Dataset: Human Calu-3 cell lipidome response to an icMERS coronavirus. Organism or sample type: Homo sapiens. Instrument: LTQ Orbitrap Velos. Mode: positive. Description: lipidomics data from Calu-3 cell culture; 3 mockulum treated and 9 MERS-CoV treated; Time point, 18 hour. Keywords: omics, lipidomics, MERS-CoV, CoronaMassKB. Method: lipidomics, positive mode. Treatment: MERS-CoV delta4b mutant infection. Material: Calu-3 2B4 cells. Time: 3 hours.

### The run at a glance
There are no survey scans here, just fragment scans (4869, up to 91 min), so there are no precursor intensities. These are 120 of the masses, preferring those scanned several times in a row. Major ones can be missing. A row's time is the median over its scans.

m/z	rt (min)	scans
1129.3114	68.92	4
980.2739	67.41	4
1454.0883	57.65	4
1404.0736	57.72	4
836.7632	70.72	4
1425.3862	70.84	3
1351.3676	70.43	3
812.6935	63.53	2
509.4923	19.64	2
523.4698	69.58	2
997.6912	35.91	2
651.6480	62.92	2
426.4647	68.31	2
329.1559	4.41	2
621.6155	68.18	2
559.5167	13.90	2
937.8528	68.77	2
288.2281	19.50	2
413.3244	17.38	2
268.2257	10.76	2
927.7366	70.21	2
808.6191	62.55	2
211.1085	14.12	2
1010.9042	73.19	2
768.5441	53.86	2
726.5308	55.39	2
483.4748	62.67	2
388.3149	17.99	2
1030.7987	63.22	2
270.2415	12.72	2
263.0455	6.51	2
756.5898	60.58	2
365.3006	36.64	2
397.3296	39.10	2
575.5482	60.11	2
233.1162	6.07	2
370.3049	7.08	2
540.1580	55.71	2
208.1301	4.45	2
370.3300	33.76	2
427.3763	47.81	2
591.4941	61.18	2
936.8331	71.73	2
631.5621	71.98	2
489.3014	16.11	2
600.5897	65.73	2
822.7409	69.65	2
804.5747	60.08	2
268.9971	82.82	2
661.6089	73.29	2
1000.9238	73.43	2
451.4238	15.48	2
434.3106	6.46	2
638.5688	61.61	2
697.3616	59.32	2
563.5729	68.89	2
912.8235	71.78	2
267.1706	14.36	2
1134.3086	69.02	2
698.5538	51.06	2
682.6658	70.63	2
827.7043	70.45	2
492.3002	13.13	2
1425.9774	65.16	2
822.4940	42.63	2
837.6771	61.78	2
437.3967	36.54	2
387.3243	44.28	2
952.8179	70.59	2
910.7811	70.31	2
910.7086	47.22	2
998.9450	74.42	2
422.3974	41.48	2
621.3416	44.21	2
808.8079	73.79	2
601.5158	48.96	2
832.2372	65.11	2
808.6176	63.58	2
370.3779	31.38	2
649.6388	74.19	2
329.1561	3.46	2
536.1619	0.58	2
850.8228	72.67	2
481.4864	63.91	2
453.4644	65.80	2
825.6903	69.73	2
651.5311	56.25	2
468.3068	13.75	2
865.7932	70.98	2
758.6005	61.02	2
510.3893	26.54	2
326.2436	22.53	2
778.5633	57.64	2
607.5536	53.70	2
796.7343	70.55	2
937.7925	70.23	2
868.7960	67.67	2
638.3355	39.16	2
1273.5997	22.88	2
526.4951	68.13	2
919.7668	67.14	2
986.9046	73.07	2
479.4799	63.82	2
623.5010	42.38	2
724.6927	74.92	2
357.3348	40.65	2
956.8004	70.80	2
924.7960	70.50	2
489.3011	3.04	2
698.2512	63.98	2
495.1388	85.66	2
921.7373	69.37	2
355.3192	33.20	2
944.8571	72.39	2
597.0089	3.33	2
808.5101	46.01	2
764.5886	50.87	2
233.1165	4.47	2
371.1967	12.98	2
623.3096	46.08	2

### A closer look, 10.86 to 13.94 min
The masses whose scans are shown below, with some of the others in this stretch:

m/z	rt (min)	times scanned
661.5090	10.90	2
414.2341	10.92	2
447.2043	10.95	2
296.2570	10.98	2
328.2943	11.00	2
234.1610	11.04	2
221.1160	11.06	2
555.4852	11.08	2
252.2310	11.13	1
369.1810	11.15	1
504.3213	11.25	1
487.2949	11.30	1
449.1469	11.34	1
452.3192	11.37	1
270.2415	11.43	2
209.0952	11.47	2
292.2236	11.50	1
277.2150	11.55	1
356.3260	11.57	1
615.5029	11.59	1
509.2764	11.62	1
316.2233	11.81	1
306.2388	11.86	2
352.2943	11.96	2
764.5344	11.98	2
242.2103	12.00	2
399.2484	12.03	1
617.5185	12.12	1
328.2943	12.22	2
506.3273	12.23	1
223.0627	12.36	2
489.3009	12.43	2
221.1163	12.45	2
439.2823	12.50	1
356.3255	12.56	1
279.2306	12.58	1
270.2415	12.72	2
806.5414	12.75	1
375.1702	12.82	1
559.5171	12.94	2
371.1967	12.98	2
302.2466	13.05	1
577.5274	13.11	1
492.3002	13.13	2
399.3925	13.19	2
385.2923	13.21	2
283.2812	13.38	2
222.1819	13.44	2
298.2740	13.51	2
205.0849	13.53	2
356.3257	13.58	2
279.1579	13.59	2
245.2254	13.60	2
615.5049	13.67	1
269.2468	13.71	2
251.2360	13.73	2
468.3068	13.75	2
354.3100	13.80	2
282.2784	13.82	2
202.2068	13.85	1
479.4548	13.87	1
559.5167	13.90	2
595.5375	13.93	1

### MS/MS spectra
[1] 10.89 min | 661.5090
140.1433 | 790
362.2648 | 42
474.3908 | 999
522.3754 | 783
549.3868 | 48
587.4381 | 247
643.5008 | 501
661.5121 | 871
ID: Neutral losses: H2O to 643.5008. By mass alone: 140.1433 C9H18N+. Candidate ion formulas, none certain: C37H70N2NaO6+, score 0.11. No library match.

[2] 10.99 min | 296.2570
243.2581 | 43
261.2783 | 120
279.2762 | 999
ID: Ion formula probably C18H34NO2+. Much of the strong signal is not assigned to this ion.

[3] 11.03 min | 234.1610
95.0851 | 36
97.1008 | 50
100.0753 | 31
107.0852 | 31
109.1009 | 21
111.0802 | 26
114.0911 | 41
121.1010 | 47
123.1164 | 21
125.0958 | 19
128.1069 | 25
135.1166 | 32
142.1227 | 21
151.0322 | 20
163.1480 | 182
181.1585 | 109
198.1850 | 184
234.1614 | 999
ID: [M+H]+ of C12H24ClNO; a weak lead is 12-chlorododecanamide, NC(=O)CCCCCCCCCCCCl or something close to it. Estimated probability 0.64.
Peaks:
m/z 95.0851 C7H11+
m/z 97.1008 C7H13+ (loss of C5H12ClNO)
m/z 100.0753 C5H10NO+ (loss of C7H15Cl)
m/z 107.0852 C8H11+
m/z 109.1009 C8H13+
m/z 111.0802 C7H11O+
m/z 114.0911 C6H12NO+ (loss of C6H13Cl)
m/z 121.1010 C9H13+
m/z 123.1164 C9H15+
m/z 125.0958 C8H13O+
m/z 128.1069 C7H14NO+ (loss of C5H11Cl)
m/z 142.1227 C8H16NO+ (loss of C4H9Cl)
m/z 198.1850 C12H24NO+ (loss of HCl)
m/z 234.1614 C12H25ClNO+ (precursor)

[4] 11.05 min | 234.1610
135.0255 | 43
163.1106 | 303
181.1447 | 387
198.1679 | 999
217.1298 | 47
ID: Ion formula probably C12H25ClNO+. This scan alone may not settle the call. Much of the strong signal is not assigned to this ion.

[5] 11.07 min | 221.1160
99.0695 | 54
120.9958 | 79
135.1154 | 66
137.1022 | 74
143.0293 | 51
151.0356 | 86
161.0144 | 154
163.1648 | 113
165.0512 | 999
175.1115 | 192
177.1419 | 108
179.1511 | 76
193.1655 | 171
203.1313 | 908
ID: Ion formula probably C13H17O3+. Much of the strong signal is not assigned to this ion.

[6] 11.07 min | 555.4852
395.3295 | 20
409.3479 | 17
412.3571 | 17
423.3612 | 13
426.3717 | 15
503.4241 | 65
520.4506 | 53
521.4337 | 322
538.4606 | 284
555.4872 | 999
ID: Neutral losses: NH3 to 538.4606, H2O + NH3 to 520.4506. Candidate ion formulas, none certain: C36H63N2O2+, score 0.88. If right, neutral C36H62N2O2, [M+H]+. If C36H63N2O2+: fragments: 538.4606 C36H60NO2+, 520.4506 C36H58NO+, 426.3717 C29H48NO+, 423.3612 C30H47O+, 412.3571 C28H46NO+, 409.3479 C29H45O+, 395.3295 C28H43O+. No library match.

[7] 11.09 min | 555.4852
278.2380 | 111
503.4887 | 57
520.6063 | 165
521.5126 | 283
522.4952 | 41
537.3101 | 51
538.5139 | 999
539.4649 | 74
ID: Ion formula probably C36H63N2O2+. Another ion of the same compound would help confirm this. Much of the strong signal is not assigned to this ion.

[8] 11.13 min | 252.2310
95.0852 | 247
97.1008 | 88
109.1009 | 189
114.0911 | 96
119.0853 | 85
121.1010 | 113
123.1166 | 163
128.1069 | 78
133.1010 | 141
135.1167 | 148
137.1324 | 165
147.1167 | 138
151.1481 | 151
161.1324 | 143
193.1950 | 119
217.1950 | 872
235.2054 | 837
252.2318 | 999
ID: Likely formula C16H29NO ([M+H]+, ion C16H30NO+). Estimated probability 0.85.
Peaks:
m/z 95.0852 C7H11+ (loss of C9H19NO)
m/z 97.1008 C7H13+ (loss of C9H17NO)
m/z 109.1009 C8H13+ (loss of C8H17NO)
m/z 114.0911 C6H12NO+ (loss of C10H18)
m/z 119.0853 C9H11+
m/z 121.1010 C9H13+ (loss of C7H17NO)
m/z 123.1166 C9H15+ (loss of C7H15NO)
m/z 128.1069 C7H14NO+ (loss of C9H16)
m/z 133.1010 C10H13+
m/z 135.1167 C10H15+ (loss of C6H15NO)
m/z 137.1324 C10H17+ (loss of C6H13NO)
m/z 151.1481 C11H19+ (loss of C5H11NO)
m/z 193.1950 C14H25+ (loss of C2H5NO)
m/z 217.1950 C16H25+ (loss of H2O + NH3)
m/z 235.2054 C16H27O+ (loss of NH3)
m/z 252.2318 C16H30NO+ (precursor)

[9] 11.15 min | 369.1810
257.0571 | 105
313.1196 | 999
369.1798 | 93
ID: Ion formula probably C21H25N2O4+. This scan alone may not settle the call.

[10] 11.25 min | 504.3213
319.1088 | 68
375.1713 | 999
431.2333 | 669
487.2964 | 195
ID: Ion formula probably C29H47NO4P+. Estimated probability 0.59.
Structure candidates for C29H43O4P [M+NH4]+, most likely first:
CC(C)(C)c1cc2c(c(C(C)(C)C)c1)OP(=O)(O)Oc1c(cc(C(C)(C)C)cc1C(C)(C)C)C2: 0.47
none of these: 0.53
Peaks:
m/z 319.1088 C17H20O4P+ (loss of C12H27N)
m/z 375.1713 C21H28O4P+ (loss of C8H19N)
m/z 431.2333 C25H36O4P+ (loss of C4H11N)
m/z 487.2964 C29H44O4P+ (loss of NH3)

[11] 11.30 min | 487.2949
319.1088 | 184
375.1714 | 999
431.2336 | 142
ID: Tentatively CC(C)(C)c1cc2c(c(C(C)(C)C)c1)OP(=O)(O)Oc1c(cc(C(C)(C)C)cc1C(C)(C)C)C2 (C29H43O4P, [M+H]+). Estimated probability 0.54.
Structure candidates for C29H43O4P [M+H]+, most likely first:
CC(C)(C)c1cc2c(c(C(C)(C)C)c1)OP(=O)(O)Oc1c(cc(C(C)(C)C)cc1C(C)(C)C)C2: 0.54
CC(C)(C)c1ccc2c(C(C)(C)C)c1Cc1c(C(C)(C)C)ccc(c1C(C)(C)C)OP(=O)(O)O2: 0.04
COP1(=O)Oc2c(cc(C(C)(C)C)cc2C(C)(C)C)-c2cc(C(C)(C)C)cc(C(C)(C)C)c2O1: 0.04
CC(C)(C)c1cc2c(c(C(C)(C)C)c1)Cc1c(cc(C(C)(C)C)cc1C(C)(C)C)OP(=O)(O)O2: 0.04
none of these: 0.34
Peaks:
m/z 319.1088 C17H20O4P+ (loss of C12H24)
m/z 375.1714 C21H28O4P+ (loss of C8H16)
m/z 431.2336 C25H36O4P+ (loss of C4H8)

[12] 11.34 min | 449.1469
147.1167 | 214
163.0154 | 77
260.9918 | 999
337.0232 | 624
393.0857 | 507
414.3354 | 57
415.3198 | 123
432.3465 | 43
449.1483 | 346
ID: Neutral losses: C4H8 to 393.0857. By mass alone: 147.1167 C11H15+. Candidate ion formulas, none certain: C19H31O8P2+, score 0.31. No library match.

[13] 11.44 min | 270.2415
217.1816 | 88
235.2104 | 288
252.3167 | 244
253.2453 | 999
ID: Composition C16H32NO2+; not identified further. This scan alone may not settle the call. Much of the strong signal is not assigned to this ion.

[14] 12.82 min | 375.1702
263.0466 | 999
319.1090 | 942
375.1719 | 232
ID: Ion formula probably C21H28O4P+. Estimated probability 0.58.
Peaks:
m/z 263.0466 C13H12O4P+ (loss of C8H16)
m/z 319.1090 C17H20O4P+ (loss of C4H8)
m/z 375.1719 C21H28O4P+ (precursor)

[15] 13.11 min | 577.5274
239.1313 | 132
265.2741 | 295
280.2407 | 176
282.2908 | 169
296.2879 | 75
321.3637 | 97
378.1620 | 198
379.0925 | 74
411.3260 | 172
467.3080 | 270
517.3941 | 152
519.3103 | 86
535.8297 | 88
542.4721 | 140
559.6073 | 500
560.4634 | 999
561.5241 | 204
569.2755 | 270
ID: Ion formula probably C36H69N2O3+. Another ion of the same compound would help confirm this. Much of the strong signal is not assigned to this ion.

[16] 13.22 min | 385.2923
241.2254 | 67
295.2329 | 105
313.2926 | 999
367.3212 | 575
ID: Ion formula probably C20H42NaO5+. Another ion of the same compound would help confirm this.

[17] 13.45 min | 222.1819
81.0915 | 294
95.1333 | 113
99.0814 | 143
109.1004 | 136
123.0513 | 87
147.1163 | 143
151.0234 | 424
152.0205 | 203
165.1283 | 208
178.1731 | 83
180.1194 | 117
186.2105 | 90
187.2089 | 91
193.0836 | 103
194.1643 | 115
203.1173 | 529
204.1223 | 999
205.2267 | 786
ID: Ion formula probably C12H25NNaO+. Another ion of the same compound would help confirm this. Much of the strong signal is not assigned to this ion.

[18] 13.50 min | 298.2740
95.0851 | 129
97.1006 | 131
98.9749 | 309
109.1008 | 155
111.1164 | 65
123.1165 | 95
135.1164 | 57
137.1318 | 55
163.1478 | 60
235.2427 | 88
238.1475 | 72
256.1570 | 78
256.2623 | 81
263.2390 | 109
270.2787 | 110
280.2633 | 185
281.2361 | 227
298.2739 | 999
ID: Ion formula probably C18H36NO2+. Estimated probability 0.80.
Peaks:
m/z 95.0851 C7H11+
m/z 97.1006 C7H13+
m/z 109.1008 C8H13+ (loss of C10H23NO2)
m/z 111.1164 C8H15+ (loss of C10H21NO2)
m/z 123.1165 C9H15+ (loss of C9H21NO2)
m/z 135.1164 C10H15+
m/z 137.1318 C10H17+ (loss of C8H19NO2)
m/z 163.1478 C12H19+
m/z 235.2427 C17H31+ (loss of CH5NO2)
m/z 256.2623 C16H34NO+ (loss of C2H2O)
m/z 270.2787 C17H36NO+ (loss of CO)
m/z 280.2633 C18H34NO+ (loss of H2O)
m/z 298.2739 C18H36NO2+ (precursor)

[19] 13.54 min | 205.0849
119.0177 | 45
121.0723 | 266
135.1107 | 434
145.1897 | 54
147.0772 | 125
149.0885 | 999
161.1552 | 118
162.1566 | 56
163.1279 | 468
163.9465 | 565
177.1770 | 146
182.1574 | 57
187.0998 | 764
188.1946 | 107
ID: Ion formula probably C12H13O3+. This scan alone may not settle the call. Much of the strong signal is not assigned to this ion.

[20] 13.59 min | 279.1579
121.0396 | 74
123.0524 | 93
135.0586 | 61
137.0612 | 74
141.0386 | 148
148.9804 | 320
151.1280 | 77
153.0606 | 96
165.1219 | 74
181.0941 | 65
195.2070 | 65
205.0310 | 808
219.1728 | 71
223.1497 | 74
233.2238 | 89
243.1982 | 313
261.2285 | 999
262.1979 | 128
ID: Composition C16H23O4+; not identified further. This scan alone may not settle the call. Much of the strong signal is not assigned to this ion.

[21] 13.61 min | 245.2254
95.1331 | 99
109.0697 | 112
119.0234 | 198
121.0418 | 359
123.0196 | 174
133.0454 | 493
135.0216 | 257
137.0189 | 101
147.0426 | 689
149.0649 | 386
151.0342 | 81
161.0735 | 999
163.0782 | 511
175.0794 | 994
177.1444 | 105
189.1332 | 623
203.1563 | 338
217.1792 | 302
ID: Composition C18H29+; not identified further. This scan alone may not settle the call. Much of the strong signal is not assigned to this ion.

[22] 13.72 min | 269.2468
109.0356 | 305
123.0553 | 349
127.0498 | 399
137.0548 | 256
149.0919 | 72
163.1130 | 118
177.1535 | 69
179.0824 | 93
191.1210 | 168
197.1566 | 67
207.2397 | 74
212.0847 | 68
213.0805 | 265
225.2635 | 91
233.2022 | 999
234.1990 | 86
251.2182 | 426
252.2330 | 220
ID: Composition C17H33O2+; not identified further. This scan alone may not settle the call. Much of the strong signal is not assigned to this ion.

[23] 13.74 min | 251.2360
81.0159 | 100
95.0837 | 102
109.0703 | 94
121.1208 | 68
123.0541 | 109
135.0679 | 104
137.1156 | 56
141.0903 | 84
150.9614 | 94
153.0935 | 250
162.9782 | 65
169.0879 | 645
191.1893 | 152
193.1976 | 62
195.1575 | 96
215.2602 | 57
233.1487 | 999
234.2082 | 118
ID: Composition C17H31O+; not identified further. This scan alone may not settle the call. Much of the strong signal is not assigned to this ion.

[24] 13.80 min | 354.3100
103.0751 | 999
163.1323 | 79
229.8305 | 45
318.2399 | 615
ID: Reads as siloxane background ion. This scan alone may not settle the call. Estimated probability 0.93.

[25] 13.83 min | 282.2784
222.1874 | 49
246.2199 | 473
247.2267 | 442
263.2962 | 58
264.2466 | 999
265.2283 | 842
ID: Composition C18H36NO+; not identified further. This scan alone may not settle the call. Much of the strong signal is not assigned to this ion.

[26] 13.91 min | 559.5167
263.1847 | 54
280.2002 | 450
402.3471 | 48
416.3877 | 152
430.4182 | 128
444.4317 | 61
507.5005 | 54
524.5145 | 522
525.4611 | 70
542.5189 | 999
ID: Ion formula probably C36H67N2O2+. This scan alone may not settle the call. Estimated probability 0.80.
Peaks:
m/z 416.3877 C28H50NO+ (loss of C8H17NO)
m/z 430.4182 C30H54O+•
m/z 542.5189 C36H66N2O+•

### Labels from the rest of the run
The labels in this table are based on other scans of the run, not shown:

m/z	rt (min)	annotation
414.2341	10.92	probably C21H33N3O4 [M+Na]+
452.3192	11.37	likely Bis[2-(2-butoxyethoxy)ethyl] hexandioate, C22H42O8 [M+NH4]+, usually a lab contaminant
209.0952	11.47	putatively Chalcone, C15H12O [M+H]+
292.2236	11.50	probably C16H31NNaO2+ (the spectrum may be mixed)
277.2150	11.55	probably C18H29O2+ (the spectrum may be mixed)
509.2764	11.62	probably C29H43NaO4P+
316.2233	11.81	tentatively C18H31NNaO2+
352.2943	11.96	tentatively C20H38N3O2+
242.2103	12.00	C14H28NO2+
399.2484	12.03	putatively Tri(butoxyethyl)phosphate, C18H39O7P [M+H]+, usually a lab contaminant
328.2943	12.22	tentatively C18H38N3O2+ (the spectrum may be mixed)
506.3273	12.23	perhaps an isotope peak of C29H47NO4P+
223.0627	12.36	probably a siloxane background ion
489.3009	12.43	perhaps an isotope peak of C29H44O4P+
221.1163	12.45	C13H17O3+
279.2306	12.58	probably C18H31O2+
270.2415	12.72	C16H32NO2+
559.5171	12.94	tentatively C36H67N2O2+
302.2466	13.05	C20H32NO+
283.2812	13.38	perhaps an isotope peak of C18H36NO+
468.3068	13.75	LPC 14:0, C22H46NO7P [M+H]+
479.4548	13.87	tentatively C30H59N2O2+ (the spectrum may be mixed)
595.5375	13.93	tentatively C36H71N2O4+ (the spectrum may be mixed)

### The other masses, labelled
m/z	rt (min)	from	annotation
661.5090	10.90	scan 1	not assigned
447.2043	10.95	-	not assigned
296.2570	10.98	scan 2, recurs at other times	tentatively C18H34NO2+ (the spectrum may be mixed) (perhaps background, or a peak's tail)
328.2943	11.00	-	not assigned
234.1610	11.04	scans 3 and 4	tentatively 12-chlorododecanamide or an isomer, C12H24ClNO [M+H]+
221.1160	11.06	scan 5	tentatively C13H17O3+ (the spectrum may be mixed)
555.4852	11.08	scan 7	tentatively C36H63N2O2+ (the spectrum may be mixed)
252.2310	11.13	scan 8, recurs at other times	probably C16H29NO [M+H]+ (perhaps background, or a peak's tail)
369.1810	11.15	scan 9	tentatively C21H25N2O4+
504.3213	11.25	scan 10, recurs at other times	tentatively C29H47NO4P+ (perhaps background, or a peak's tail)
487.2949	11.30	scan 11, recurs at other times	tentatively CC(C)(C)c1cc2c(c(C(C)(C)C)c1)OP(=O)(O)Oc1c(cc(C(C)(C)C)cc1C(C)(C)C)C2, C29H43O4P [M+H]+, usually a lab contaminant (perhaps background, or a peak's tail)
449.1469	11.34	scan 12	not assigned
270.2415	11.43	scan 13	probably C16H32NO2+ (the spectrum may be mixed)
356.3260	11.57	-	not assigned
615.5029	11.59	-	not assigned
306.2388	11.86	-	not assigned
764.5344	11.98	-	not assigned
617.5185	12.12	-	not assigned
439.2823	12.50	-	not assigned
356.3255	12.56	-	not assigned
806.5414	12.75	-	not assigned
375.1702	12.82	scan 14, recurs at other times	tentatively C21H28O4P+ (perhaps background, or a peak's tail)
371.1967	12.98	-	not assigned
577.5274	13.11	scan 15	tentatively C36H69N2O3+ (the spectrum may be mixed)
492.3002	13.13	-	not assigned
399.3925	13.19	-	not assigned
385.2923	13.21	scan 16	tentatively C20H42NaO5+
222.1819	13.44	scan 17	tentatively C12H25NNaO+ (the spectrum may be mixed)
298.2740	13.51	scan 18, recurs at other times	tentatively C18H36NO2+ (perhaps background, or a peak's tail)
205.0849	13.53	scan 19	tentatively C12H13O3+ (the spectrum may be mixed)
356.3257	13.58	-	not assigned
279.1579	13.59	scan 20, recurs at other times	probably C16H23O4+ (the spectrum may be mixed) (perhaps background, or a peak's tail)
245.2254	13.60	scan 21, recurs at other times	probably C18H29+ (the spectrum may be mixed) (perhaps background, or a peak's tail)
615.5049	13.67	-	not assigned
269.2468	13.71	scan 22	probably C17H33O2+ (the spectrum may be mixed)
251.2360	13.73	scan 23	probably C17H31O+ (the spectrum may be mixed)
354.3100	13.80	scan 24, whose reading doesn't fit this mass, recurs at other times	not assigned (perhaps background, or a peak's tail)
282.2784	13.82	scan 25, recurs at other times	probably C18H36NO+ (the spectrum may be mixed) (perhaps background, or a peak's tail)
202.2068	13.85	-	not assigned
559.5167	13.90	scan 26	tentatively C36H67N2O2+